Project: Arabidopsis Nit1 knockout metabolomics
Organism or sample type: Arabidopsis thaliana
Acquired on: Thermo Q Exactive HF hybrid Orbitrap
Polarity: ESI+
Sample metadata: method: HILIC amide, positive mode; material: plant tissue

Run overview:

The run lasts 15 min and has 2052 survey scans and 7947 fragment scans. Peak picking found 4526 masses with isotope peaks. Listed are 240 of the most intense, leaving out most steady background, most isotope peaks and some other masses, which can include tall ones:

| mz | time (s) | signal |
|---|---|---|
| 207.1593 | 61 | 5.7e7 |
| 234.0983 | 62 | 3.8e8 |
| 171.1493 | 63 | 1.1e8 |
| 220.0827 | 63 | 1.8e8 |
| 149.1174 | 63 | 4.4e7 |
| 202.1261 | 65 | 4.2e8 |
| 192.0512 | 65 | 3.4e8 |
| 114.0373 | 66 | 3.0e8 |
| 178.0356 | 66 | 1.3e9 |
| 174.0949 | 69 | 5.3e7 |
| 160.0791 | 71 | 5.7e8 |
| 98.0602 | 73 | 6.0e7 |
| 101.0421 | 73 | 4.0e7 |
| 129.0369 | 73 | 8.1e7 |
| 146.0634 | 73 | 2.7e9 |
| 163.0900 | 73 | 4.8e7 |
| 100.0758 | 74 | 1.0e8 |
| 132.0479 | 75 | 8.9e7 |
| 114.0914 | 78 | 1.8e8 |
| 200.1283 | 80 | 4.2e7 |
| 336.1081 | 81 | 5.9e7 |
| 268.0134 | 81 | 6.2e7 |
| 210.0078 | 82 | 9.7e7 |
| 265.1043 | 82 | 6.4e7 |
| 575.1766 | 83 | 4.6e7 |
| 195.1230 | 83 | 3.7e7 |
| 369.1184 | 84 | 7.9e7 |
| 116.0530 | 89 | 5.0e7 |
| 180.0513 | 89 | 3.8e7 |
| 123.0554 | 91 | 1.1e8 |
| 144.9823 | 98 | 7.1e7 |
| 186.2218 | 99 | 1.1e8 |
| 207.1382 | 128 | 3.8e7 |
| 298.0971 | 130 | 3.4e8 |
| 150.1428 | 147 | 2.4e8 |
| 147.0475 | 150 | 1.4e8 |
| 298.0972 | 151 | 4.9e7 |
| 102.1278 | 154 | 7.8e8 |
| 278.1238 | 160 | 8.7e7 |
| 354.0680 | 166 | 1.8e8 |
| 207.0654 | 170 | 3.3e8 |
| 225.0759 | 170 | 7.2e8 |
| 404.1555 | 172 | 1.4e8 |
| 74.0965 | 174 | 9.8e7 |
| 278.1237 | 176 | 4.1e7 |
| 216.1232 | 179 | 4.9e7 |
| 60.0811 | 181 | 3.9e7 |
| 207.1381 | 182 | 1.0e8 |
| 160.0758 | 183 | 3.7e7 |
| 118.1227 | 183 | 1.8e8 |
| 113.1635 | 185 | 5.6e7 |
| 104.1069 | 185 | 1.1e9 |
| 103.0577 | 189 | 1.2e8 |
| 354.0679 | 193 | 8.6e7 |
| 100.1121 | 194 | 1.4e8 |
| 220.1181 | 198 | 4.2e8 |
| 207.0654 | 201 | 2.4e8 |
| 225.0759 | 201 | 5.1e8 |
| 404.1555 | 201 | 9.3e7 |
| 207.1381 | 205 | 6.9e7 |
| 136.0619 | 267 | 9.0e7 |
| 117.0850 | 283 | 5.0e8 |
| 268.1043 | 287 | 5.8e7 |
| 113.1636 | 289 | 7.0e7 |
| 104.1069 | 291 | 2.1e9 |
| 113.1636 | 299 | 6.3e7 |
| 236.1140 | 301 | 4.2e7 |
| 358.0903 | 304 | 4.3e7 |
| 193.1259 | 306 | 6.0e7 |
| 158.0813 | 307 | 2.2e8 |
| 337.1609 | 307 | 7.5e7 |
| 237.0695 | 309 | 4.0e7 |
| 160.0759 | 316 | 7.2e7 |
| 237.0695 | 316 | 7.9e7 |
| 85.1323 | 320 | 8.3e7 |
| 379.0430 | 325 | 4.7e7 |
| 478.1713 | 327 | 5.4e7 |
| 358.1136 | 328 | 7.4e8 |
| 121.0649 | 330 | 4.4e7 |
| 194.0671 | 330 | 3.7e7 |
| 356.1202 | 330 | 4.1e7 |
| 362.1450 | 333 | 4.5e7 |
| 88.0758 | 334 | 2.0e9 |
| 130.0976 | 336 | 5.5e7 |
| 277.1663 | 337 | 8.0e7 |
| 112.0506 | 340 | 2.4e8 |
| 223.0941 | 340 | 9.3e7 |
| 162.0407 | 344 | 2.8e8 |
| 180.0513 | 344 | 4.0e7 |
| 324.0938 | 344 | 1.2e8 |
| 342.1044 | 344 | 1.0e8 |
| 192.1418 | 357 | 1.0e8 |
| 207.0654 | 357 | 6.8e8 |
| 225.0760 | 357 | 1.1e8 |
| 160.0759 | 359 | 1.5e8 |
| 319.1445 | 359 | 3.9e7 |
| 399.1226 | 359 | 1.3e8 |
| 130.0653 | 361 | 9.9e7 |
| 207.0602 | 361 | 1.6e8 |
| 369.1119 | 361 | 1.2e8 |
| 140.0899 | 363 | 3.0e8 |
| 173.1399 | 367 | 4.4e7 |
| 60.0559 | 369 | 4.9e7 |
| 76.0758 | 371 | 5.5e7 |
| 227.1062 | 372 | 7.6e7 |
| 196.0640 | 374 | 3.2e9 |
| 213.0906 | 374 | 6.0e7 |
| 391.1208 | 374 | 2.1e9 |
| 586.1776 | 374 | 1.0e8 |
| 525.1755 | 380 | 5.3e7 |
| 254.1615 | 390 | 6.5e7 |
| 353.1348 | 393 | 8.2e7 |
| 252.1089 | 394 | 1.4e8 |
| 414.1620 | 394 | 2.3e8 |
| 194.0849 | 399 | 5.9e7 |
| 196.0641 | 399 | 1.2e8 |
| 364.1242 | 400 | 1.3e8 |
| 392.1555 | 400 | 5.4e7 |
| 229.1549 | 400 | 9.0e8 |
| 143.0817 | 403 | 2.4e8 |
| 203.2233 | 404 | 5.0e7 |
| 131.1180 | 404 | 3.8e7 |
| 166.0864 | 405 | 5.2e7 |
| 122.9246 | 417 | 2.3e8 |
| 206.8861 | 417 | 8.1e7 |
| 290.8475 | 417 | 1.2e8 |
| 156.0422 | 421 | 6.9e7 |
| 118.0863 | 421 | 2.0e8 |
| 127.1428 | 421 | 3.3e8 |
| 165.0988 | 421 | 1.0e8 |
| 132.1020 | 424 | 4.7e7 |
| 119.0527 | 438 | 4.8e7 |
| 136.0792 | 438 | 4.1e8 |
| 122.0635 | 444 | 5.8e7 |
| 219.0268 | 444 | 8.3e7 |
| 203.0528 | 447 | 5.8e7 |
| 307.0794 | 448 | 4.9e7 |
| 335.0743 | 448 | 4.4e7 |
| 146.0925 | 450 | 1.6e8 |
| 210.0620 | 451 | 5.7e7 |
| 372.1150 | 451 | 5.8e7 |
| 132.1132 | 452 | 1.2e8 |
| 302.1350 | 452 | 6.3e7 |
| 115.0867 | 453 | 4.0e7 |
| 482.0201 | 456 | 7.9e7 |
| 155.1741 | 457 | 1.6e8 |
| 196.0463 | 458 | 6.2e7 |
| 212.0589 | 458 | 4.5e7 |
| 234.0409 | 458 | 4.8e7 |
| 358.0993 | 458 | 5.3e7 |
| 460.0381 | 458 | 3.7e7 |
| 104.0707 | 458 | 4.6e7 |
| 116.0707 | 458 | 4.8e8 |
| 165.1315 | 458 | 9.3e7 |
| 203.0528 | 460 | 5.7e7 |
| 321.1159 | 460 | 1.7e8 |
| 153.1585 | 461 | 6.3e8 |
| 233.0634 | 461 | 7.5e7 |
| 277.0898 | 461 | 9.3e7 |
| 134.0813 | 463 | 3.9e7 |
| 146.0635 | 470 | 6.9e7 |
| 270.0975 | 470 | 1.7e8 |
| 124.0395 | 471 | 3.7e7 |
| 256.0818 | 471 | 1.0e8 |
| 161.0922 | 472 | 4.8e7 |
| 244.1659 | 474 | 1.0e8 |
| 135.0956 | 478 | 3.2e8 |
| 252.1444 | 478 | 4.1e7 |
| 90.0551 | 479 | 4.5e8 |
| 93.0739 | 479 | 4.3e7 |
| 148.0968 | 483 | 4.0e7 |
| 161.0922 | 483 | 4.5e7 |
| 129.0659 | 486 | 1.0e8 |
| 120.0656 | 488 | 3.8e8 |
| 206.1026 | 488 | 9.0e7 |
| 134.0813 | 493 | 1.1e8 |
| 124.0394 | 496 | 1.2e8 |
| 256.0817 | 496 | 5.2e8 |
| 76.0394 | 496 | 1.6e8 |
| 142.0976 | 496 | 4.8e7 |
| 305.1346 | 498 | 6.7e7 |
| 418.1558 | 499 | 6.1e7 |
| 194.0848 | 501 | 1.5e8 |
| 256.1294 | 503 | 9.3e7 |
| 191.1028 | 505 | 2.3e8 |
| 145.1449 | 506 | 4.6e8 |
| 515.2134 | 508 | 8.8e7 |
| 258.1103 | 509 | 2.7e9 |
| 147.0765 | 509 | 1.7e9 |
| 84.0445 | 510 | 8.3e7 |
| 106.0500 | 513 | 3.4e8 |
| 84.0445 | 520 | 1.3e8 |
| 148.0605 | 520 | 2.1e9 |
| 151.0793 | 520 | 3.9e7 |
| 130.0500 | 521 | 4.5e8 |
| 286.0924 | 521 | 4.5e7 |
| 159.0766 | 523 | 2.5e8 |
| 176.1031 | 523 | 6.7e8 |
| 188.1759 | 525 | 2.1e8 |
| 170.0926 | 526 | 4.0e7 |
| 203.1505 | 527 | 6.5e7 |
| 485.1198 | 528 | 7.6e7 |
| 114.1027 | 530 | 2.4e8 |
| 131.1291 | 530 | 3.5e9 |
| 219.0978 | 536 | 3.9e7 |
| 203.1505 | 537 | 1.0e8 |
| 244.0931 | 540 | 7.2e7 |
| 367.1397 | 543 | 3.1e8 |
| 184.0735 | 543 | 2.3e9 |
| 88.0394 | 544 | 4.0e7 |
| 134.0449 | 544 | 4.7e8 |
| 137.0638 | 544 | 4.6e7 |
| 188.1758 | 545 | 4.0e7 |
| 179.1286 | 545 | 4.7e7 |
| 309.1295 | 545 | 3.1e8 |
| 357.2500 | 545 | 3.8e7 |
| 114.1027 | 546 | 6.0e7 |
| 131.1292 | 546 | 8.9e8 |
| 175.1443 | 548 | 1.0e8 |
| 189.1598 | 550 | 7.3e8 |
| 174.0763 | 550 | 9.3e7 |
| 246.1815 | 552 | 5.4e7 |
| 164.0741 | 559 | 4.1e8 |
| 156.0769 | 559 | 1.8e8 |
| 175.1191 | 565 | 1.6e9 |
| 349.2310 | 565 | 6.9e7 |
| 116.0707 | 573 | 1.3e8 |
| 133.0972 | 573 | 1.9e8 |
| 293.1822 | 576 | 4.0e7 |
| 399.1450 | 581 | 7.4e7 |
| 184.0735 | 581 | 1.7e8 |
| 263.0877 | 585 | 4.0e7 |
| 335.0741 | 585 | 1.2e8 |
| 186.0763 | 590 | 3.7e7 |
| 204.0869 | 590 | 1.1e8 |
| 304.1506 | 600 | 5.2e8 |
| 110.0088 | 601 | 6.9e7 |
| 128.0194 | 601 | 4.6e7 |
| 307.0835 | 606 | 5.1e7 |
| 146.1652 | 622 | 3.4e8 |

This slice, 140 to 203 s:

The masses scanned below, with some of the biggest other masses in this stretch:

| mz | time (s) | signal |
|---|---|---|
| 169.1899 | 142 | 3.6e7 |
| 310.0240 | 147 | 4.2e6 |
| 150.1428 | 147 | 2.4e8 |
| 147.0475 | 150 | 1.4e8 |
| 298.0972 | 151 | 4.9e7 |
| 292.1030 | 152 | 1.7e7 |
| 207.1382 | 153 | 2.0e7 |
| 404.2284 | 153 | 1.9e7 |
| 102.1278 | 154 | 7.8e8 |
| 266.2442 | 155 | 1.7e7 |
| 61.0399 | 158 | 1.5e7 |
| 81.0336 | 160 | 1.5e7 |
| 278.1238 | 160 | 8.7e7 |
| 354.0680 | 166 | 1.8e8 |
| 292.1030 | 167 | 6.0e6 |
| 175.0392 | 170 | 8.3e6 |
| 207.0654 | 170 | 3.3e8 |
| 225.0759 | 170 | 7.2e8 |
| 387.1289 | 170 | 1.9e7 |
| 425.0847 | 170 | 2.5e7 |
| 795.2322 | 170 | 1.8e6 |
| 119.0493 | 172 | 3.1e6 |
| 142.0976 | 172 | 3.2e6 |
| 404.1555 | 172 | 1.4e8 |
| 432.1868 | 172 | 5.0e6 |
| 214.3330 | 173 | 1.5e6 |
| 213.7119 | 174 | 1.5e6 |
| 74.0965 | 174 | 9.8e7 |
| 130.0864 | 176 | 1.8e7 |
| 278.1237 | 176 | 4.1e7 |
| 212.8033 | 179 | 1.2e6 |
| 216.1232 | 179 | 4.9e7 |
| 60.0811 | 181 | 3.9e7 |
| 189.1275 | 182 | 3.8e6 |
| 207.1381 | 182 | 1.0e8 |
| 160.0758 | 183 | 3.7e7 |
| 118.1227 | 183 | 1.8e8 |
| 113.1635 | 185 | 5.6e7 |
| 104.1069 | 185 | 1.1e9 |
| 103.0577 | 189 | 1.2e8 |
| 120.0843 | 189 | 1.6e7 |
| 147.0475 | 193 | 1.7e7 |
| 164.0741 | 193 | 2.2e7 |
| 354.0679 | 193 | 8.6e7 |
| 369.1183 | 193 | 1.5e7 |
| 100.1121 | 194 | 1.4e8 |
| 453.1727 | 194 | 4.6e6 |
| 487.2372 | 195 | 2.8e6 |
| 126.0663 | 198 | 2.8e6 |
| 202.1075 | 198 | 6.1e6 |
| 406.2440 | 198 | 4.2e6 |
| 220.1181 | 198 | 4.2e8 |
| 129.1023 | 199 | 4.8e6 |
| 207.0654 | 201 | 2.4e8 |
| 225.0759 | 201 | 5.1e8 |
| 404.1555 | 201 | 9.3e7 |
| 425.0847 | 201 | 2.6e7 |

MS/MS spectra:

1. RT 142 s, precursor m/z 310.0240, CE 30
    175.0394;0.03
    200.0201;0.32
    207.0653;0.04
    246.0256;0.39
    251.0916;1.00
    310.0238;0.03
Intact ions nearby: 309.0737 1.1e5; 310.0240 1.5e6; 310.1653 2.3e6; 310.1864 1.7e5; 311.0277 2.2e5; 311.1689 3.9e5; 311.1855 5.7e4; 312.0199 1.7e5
C10H16NO4S3+; most likely C10H15NO4S3 as [M+H]+. No structure assigned. Some main peaks are unassigned, so the spectrum may be mixed. The spectrum may be mixed.

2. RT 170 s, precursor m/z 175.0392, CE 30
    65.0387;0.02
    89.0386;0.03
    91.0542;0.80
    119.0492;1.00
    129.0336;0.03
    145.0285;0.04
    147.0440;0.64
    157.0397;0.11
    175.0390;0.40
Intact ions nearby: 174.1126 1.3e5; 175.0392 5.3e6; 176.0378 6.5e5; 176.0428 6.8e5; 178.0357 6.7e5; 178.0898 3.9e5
Composition C10H7O3+; not identified further. May be an in-source fragment.
Peak assignments: 175.0390 precursor; 147.0440 C9H7O2+ loss of CO; 145.0285 C9H5O2+ loss of CH2O; 119.0492 C8H7O+ loss of C2O2; 91.0542 C7H7+ loss of C3O3

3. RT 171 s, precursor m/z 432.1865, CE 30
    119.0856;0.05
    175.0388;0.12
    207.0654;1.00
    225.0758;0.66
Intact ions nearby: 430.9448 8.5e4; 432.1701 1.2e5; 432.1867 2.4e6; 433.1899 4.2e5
C19H30NO10+; most likely C19H26O10 as [M+NH4]+. No structure assigned.
Chance of each structure for C19H26O10 [M+NH4]+: CCOC1OC(COC(=O)C=Cc2cc(OC)c(O)c(OC)c2)C(O)C(O)C1O (in silico) (0.13); CCOC1OC(CO)C(O)C(O)C1OC(=O)C=Cc1cc(OC)c(O)c(OC)c1 (0.05); other (0.82)
Peak assignments: 225.0758 C11H13O5+; 207.0654 C11H11O4+; 175.0388 C10H7O3+; 119.0856 C9H11+

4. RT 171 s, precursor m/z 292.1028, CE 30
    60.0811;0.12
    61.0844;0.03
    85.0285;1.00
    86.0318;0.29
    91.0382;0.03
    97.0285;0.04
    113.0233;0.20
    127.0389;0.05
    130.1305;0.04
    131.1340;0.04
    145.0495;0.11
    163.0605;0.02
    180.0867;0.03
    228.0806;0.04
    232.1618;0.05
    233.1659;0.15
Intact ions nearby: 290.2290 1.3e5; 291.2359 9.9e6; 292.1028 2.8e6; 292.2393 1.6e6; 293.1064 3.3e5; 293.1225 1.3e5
C11H18NO8+; most likely C11H14O8 as [M+NH4]+. No structure assigned. Likely class: Organooxygen compounds.
Chance of each structure for C11H14O8 [M+NH4]+: O=C(OC1OC(CO)C(O)C(O)C1O)c1ccco1 (in silico) (0.14); Erigeroside, O=c1ccocc1OC1OC(CO)C(O)C(O)C1O (0.06); other (0.80)
Peak assignments: 145.0495 C6H9O4+; 127.0389 C6H7O3+; 113.0233 C5H5O3+; 85.0285 C4H5O2+

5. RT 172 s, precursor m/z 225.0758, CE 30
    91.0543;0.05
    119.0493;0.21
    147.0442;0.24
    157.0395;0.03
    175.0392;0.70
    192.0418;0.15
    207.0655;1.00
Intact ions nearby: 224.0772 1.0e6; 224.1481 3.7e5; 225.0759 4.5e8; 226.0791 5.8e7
C11H12O5, seen as [M+H]+. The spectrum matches Sinapic acid, COc1cc(C=CC(=O)O)cc(OC)c1O (MSI level 2). Belongs to Phenylpropanoids and polyketides > Cinnamic acids and derivatives.
Peak assignments: 207.0655 C11H11O4+ loss of H2O; 192.0418 C10H8O4+•; 175.0392 C10H7O3+; 147.0442 C9H7O2+ coumaroyl acylium; 119.0493 C8H7O+; 91.0543 C7H7+ benzyl/tropylium

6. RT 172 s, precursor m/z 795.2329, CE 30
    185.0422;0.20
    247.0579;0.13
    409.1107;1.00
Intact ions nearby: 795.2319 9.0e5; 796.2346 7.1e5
Composition C34H44NaO20+; not identified further.
Peak assignments: 409.1107 C17H22NaO10+; 247.0579 C11H12NaO5+; 185.0422 C6H10NaO5+

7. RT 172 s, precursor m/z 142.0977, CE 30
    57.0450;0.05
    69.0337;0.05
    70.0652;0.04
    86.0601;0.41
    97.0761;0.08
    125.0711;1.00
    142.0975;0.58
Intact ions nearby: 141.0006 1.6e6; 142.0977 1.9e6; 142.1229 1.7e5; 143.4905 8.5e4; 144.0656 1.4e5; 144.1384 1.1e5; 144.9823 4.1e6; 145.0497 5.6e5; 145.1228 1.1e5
Composition C6H12N3O+; not identified further.
Peak assignments: 142.0975 precursor; 125.0711 C6H9N2O+ loss of NH3; 97.0761 C5H9N2+ loss of CH3NO; 86.0601 C4H8NO+ loss of C2H4N2; 70.0652 C4H8N+ loss of C2H4N2O; 69.0337 C4H5O+ loss of C2H7N3; 57.0450 C2H5N2+ loss of C4H7NO

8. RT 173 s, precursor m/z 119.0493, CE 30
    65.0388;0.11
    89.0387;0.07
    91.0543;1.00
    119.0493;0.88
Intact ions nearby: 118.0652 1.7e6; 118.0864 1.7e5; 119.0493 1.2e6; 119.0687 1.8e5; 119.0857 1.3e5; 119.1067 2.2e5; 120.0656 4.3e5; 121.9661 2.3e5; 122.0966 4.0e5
Appears at about the same time as scan 5, whose fragments include this mass, so it may be a piece broken off in the ion source. Without that clue: Composition C8H7O+; not identified further.
Peak assignments: 119.0493 precursor; 91.0543 C7H7+ loss of CO; 89.0387 C7H5+ loss of CH2O; 65.0388 C5H5+ loss of C3H2O

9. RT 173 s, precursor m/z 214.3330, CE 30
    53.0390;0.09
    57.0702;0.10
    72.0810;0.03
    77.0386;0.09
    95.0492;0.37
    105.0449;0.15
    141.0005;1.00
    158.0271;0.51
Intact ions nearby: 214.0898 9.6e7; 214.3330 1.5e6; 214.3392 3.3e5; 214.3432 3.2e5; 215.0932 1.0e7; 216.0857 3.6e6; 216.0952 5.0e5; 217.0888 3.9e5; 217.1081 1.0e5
No formula scored well. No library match. The spectrum may be mixed.

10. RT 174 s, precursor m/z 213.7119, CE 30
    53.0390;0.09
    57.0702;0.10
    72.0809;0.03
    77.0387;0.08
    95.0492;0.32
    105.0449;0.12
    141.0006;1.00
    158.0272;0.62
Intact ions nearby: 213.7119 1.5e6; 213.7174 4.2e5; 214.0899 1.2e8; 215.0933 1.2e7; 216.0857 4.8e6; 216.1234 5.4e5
No formula scored well. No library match. The spectrum may be mixed.

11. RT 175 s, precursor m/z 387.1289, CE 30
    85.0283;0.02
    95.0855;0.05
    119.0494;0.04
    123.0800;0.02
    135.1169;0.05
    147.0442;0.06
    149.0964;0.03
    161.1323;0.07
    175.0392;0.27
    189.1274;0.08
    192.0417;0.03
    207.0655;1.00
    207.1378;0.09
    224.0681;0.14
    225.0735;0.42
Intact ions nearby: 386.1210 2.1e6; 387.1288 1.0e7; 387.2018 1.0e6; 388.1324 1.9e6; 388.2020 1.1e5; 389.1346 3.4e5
Tentatively Sinapoylhexoside, COc1cc(C=CC(=O)OC2OC(CO)C(O)C(O)C2O)cc(OC)c1O or a related isomer (C17H22O10, [M+H]+).
Chance of each structure for C17H22O10 [M+H]+: Sinapoylhexoside, COc1cc(C=CC(=O)OC2OC(CO)C(O)C(O)C2O)cc(OC)c1O (0.25); Sinapic acid O-glucoside, COc1cc(C=CC(=O)O)cc(OC)c1OC1OC(CO)C(O)C(O)C1O (0.05); other (0.70)
Peak assignments: 224.0681 C11H12O5+•; 207.1378 C13H19O2+; 207.0655 C11H11O4+; 189.1274 C13H17O+; 175.0392 C10H7O3+; 161.1323 C12H17+; 147.0442 C9H7O2+; 135.1169 C10H15+; 95.0855 C7H11+

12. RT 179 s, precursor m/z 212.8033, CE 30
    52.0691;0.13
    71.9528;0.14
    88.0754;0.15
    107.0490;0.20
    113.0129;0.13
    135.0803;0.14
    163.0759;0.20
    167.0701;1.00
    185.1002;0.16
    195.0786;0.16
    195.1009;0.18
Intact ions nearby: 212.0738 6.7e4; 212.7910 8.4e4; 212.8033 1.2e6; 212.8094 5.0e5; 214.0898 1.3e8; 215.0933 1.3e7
No formula scored well. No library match.

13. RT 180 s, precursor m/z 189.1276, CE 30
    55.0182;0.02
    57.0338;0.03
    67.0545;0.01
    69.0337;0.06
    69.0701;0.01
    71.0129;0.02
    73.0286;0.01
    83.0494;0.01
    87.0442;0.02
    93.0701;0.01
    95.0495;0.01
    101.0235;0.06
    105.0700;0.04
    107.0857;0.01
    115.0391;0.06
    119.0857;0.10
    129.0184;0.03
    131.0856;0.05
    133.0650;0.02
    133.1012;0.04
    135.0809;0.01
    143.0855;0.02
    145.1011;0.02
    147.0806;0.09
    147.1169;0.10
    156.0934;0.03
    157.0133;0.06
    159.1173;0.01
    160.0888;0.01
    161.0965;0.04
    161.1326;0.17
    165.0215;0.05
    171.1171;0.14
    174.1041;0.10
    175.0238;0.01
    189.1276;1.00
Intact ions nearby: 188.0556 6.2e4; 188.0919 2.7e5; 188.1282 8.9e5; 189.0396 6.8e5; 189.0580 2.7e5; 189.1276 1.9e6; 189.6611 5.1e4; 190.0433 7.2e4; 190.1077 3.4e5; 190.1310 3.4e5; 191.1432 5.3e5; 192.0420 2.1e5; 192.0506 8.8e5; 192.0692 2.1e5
Composition C13H17O+; not identified further. May be an in-source fragment.
Peak assignments: 189.1276 precursor; 174.1041 C12H14O+•; 171.1171 C13H15+ loss of H2O; 161.1326 C12H17+ loss of CO; 161.0965 C11H13O+ loss of C2H4; 159.1173 C12H15+ loss of CH2O; 156.0934 C12H12+•; 147.1169 C11H15+ loss of C2H2O; 147.0806 C10H11O+ loss of C3H6; 145.1011 C11H13+ loss of C2H4O; 143.0855 C11H11+ loss of C2H6O; 135.0809 C9H11O+ loss of C4H6; 133.1012 C10H13+ loss of C3H4O; 133.0650 C9H9O+ loss of C4H8; 131.0856 C10H11+ loss of C3H6O; 119.0857 C9H11+ loss of C4H6O; 107.0857 C8H11+ loss of C5H6O; 105.0700 C8H9+ loss of C5H8O; 95.0495 C6H7O+ loss of C7H10; 93.0701 C7H9+ loss of C6H8O; 83.0494 C5H7O+; 69.0701 C5H9+; 69.0337 C4H5O+; 67.0545 C5H7+; 57.0338 C3H5O+; 55.0182 C3H3O+

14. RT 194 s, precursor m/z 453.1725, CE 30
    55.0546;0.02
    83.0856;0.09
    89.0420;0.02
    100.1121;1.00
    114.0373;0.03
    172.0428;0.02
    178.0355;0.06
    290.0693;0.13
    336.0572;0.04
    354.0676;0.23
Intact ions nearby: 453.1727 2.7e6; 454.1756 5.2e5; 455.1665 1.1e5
Low-mass fragments fit 100.1121 C6H14N+, 83.0856 C6H11+. Tentative formulas, best first: C18H33N2O7S2+ 0.09. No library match.

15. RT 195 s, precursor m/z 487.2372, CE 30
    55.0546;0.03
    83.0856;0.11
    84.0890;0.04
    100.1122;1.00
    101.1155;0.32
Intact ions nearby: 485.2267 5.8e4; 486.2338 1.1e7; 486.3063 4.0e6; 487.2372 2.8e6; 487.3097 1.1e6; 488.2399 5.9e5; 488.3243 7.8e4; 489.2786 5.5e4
Low-mass fragments fit 100.1122 C6H14N+, 83.0856 C6H11+. No formula scored well. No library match.

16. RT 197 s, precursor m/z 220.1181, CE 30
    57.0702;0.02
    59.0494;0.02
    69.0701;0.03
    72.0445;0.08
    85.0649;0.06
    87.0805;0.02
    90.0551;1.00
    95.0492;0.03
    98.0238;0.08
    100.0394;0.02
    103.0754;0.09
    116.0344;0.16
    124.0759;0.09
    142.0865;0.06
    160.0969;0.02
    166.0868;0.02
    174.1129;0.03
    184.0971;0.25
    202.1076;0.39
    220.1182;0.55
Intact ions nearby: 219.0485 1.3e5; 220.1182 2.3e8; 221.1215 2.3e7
[M+H]+ of pantothenic acid (C9H17NO5); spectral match. CC(C)(CO)C(O)C(=O)NCCC(=O)O. Compound class: Organooxygen compounds.
Peak assignments: 220.1182 precursor; 202.1076 C9H16NO4+ loss of H2O; 184.0971 C9H14NO3+ loss of 2 H2O; 174.1129 C8H16NO3+ loss of CH2O2; 166.0868 C9H12NO2+ loss of 3 H2O; 160.0969 C7H14NO3+ (*CNC(=O)C(O)C(C)(C)CO); 142.0865 C7H12NO2+ loss of C2H6O3; 124.0759 C7H10NO+; 116.0344 C4H6NO3+ (*C(=O)NCCC(=O)O); 103.0754 C5H11O2+ (*C(O)C(C)(C)CO); 100.0394 C4H6NO2+; 98.0238 C4H4NO2+; 95.0492 C6H7O+; 90.0551 C3H8NO2+; 87.0805 C5H11O+; 85.0649 C5H9O+; 72.0445 C3H6NO+; 69.0701 C5H9+; 59.0494 C3H7O+; 57.0702 C4H9+

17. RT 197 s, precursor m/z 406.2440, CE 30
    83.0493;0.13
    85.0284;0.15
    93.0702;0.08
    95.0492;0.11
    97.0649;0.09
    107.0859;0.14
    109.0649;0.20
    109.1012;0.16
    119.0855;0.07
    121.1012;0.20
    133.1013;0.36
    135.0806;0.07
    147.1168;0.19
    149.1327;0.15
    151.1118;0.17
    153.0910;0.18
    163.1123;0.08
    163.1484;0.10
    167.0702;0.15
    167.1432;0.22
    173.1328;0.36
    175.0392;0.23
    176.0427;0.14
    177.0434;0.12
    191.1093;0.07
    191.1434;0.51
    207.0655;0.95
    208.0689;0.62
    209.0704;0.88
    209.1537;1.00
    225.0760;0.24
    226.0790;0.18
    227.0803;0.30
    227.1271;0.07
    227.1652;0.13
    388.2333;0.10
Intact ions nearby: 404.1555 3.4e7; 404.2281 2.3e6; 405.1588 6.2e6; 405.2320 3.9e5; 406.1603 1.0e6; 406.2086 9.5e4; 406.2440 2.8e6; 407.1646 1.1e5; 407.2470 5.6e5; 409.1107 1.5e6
C19H36NO8+; most likely C19H32O8 as [M+NH4]+. No structure assigned.
Peak assignments: 388.2333 C19H34NO7+ loss of H2O; 227.1652 C13H23O3+; 227.1271 C12H19O4+; 209.1537 C13H21O2+; 207.0655 C11H11O4+; 191.1434 C13H19O+; 175.0392 C10H7O3+; 173.1328 C13H17+; 167.1432 C11H19O+; 167.0702 C9H11O3+; 163.1484 C12H19+; 163.1123 C11H15O+; 153.0910 C9H13O2+; 151.1118 C10H15O+; 149.1327 C11H17+; 147.1168 C11H15+; 135.0806 C9H11O+; 133.1013 C10H13+; 121.1012 C9H13+; 119.0855 C9H11+; 109.1012 C8H13+; 109.0649 C7H9O+; 107.0859 C8H11+; 97.0649 C6H9O+; 95.0492 C6H7O+; 93.0702 C7H9+; 85.0284 C4H5O2+; 83.0493 C5H7O+

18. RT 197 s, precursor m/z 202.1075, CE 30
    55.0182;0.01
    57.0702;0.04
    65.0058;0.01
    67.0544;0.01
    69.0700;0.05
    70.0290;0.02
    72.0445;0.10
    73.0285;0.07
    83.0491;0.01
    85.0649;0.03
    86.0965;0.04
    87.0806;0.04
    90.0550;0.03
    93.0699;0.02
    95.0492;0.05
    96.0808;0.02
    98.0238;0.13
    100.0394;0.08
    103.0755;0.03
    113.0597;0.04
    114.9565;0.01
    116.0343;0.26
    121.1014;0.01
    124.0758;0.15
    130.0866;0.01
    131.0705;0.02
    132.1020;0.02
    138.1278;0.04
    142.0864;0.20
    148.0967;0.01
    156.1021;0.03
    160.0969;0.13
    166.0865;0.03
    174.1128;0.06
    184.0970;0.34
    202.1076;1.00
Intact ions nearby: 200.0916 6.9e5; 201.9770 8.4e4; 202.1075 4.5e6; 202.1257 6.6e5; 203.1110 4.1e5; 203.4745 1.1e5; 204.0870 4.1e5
Comes out with scan 16, and the two masses fit one molecule, C9H17NO5, as [M+H]+ there and [M+H-H2O]+ here. So this ion is probably C9H16NO4+.
Peak assignments: 202.1076 precursor; 184.0970 C9H14NO3+ loss of H2O; 174.1128 C8H16NO3+ loss of CO; 166.0865 C9H12NO2+ loss of 2 H2O; 160.0969 C7H14NO3+ loss of C2H2O; 156.1021 C8H14NO2+ loss of CH2O2; 142.0864 C7H12NO2+ loss of C2H4O2; 132.1020 C6H14NO2+ loss of C3H2O2; 131.0705 C6H11O3+ loss of C3H5NO; 130.0866 C6H12NO2+ loss of C3H4O2; 124.0758 C7H10NO+ loss of C2H6O3; 116.0343 C4H6NO3+ loss of C5H10O; 113.0597 C6H9O2+ loss of C3H7NO2; 103.0755 C5H11O2+ loss of C4H5NO2; 100.0394 C4H6NO2+; 98.0238 C4H4NO2+; 96.0808 C6H10N+; 95.0492 C6H7O+; 93.0699 C7H9+; 90.0550 C3H8NO2+; 87.0806 C5H11O+; 86.0965 C5H12N+; 85.0649 C5H9O+; 73.0285 C3H5O2+; 72.0445 C3H6NO+; 70.0290 C3H4NO+; 69.0700 C5H9+; 57.0702 C4H9+

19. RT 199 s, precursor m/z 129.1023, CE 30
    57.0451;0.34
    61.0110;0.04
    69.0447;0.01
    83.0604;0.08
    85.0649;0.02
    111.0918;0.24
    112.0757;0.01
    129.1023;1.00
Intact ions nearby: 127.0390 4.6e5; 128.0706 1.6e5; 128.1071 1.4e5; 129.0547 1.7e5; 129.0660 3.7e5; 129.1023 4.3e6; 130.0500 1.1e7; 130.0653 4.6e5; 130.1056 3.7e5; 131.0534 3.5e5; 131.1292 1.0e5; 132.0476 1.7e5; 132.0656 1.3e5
Composition C6H13N2O+; not identified further.
Peak assignments: 129.1023 precursor; 111.0918 C6H11N2+ loss of H2O; 83.0604 C4H7N2+ loss of C2H6O; 57.0451 C2H5N2+ loss of C4H8O

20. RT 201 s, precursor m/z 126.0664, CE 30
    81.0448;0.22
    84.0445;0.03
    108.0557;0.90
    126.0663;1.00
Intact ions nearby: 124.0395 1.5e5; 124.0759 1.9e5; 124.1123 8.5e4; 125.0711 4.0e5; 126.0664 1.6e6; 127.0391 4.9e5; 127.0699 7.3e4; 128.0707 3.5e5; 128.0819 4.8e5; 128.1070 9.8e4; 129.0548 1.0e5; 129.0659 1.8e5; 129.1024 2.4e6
C5H8N3O+; most likely C5H7N3O as [M+H]+. No structure assigned.
Peak assignments: 126.0663 precursor; 108.0557 C5H6N3+ loss of H2O; 81.0448 C4H5N2+ loss of CH3NO

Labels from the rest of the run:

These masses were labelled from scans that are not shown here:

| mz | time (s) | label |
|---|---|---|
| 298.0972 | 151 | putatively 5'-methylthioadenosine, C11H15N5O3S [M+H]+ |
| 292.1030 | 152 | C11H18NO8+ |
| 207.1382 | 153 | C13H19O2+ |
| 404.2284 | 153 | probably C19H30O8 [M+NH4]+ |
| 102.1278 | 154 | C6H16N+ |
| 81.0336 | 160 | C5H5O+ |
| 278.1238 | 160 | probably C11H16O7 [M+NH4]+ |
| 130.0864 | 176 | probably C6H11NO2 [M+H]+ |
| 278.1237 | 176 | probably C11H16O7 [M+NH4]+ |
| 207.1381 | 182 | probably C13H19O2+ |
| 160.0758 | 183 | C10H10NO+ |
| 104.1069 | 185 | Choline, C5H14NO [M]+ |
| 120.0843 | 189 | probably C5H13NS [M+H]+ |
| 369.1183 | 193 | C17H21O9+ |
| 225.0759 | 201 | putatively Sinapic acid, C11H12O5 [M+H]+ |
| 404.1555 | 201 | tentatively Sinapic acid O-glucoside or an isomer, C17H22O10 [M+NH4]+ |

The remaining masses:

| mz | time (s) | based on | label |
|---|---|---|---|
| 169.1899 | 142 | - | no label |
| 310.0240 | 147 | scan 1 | probably C10H15NO4S3 [M+H]+ (the spectrum may be mixed) |
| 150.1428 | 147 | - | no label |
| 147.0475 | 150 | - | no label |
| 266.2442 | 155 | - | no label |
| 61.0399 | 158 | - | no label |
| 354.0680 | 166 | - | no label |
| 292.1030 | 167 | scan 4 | probably C11H14O8 [M+NH4]+ |
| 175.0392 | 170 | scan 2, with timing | C10H7O3+, probably an in-source fragment of the molecule that gives 225.0759 (putatively Sinapic acid) |
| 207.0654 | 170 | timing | probably [M+H-H2O]+ of the molecule that gives 225.0759 (putatively Sinapic acid) |
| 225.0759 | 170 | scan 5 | putatively Sinapic acid, C11H12O5 [M+H]+ |
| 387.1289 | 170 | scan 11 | tentatively Sinapoylhexoside or an isomer, C17H22O10 [M+H]+ |
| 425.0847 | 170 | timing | probably [M+K]+ of the molecule that gives 387.1289 (tentatively Sinapoylhexoside or an isomer) |
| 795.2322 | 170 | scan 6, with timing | probably [2M+Na]+ of the molecule that gives 387.1289 (tentatively Sinapoylhexoside or an isomer) |
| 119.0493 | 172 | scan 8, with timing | C8H7O+, probably an in-source fragment of the molecule that gives 225.0759 (putatively Sinapic acid) |
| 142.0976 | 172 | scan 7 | C6H12N3O+ |
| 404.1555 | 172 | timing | probably [M+NH4]+ of the molecule that gives 387.1289 (tentatively Sinapoylhexoside or an isomer) |
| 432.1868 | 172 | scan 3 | probably C19H26O10 [M+NH4]+ |
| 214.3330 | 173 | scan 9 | no label |
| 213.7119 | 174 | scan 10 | no label |
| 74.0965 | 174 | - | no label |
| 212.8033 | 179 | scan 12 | no label |
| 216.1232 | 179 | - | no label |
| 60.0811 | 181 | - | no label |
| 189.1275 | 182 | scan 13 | C13H17O+ |
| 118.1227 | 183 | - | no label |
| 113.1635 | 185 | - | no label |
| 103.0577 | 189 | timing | probably [M+H-NH3]+ of the molecule that gives 120.0843 (C5H13NS) |
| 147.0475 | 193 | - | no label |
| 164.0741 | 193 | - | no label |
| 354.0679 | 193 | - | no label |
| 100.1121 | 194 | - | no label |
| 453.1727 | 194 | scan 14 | no label |
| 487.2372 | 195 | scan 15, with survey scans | probably an isotope peak of 486.2337 |
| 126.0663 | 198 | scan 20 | probably C5H7N3O [M+H]+ |
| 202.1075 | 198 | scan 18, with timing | probably [M+H-H2O]+ of the molecule that gives 220.1181 (putatively pantothenic acid) |
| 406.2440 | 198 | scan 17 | probably C19H32O8 [M+NH4]+ |
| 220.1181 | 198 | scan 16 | putatively pantothenic acid, C9H17NO5 [M+H]+ |
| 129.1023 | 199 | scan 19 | C6H13N2O+ |
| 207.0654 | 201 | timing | probably [M+H-H2O]+ of the molecule that gives 225.0759 (putatively Sinapic acid) |
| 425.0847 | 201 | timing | probably [M+K]+ of the molecule that gives 404.1555 (tentatively Sinapic acid O-glucoside or an isomer) |

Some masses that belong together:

- At 170 s, 4 masses probably come from one molecule, putatively Sinapic acid (C11H12O5): 225.0759 [M+H]+, 207.0654 [M+H-H2O]+, 119.0493 fragment and 175.0392 fragment.
- At 170 s, 4 masses probably come from one molecule, tentatively Sinapoylhexoside or an isomer (C17H22O10): 387.1289 [M+H]+, 404.1555 [M+NH4]+, 425.0847 [M+K]+ and 795.2322 [2M+Na]+.
- At 189 s, 2 masses probably come from one molecule, C5H13NS: 120.0843 [M+H]+ and 103.0577 [M+H-NH3]+.
- At 198 s, 2 masses probably come from one molecule, putatively pantothenic acid (C9H17NO5): 220.1181 [M+H]+ and 202.1075 [M+H-H2O]+.
- At 201 s, 2 masses probably come from one molecule, putatively Sinapic acid (C11H12O5): 225.0759 [M+H]+ and 207.0654 [M+H-H2O]+.
- At 201 s, 2 masses probably come from one molecule, tentatively Sinapic acid O-glucoside or an isomer (C17H22O10): 404.1555 [M+NH4]+ and 425.0847 [M+K]+.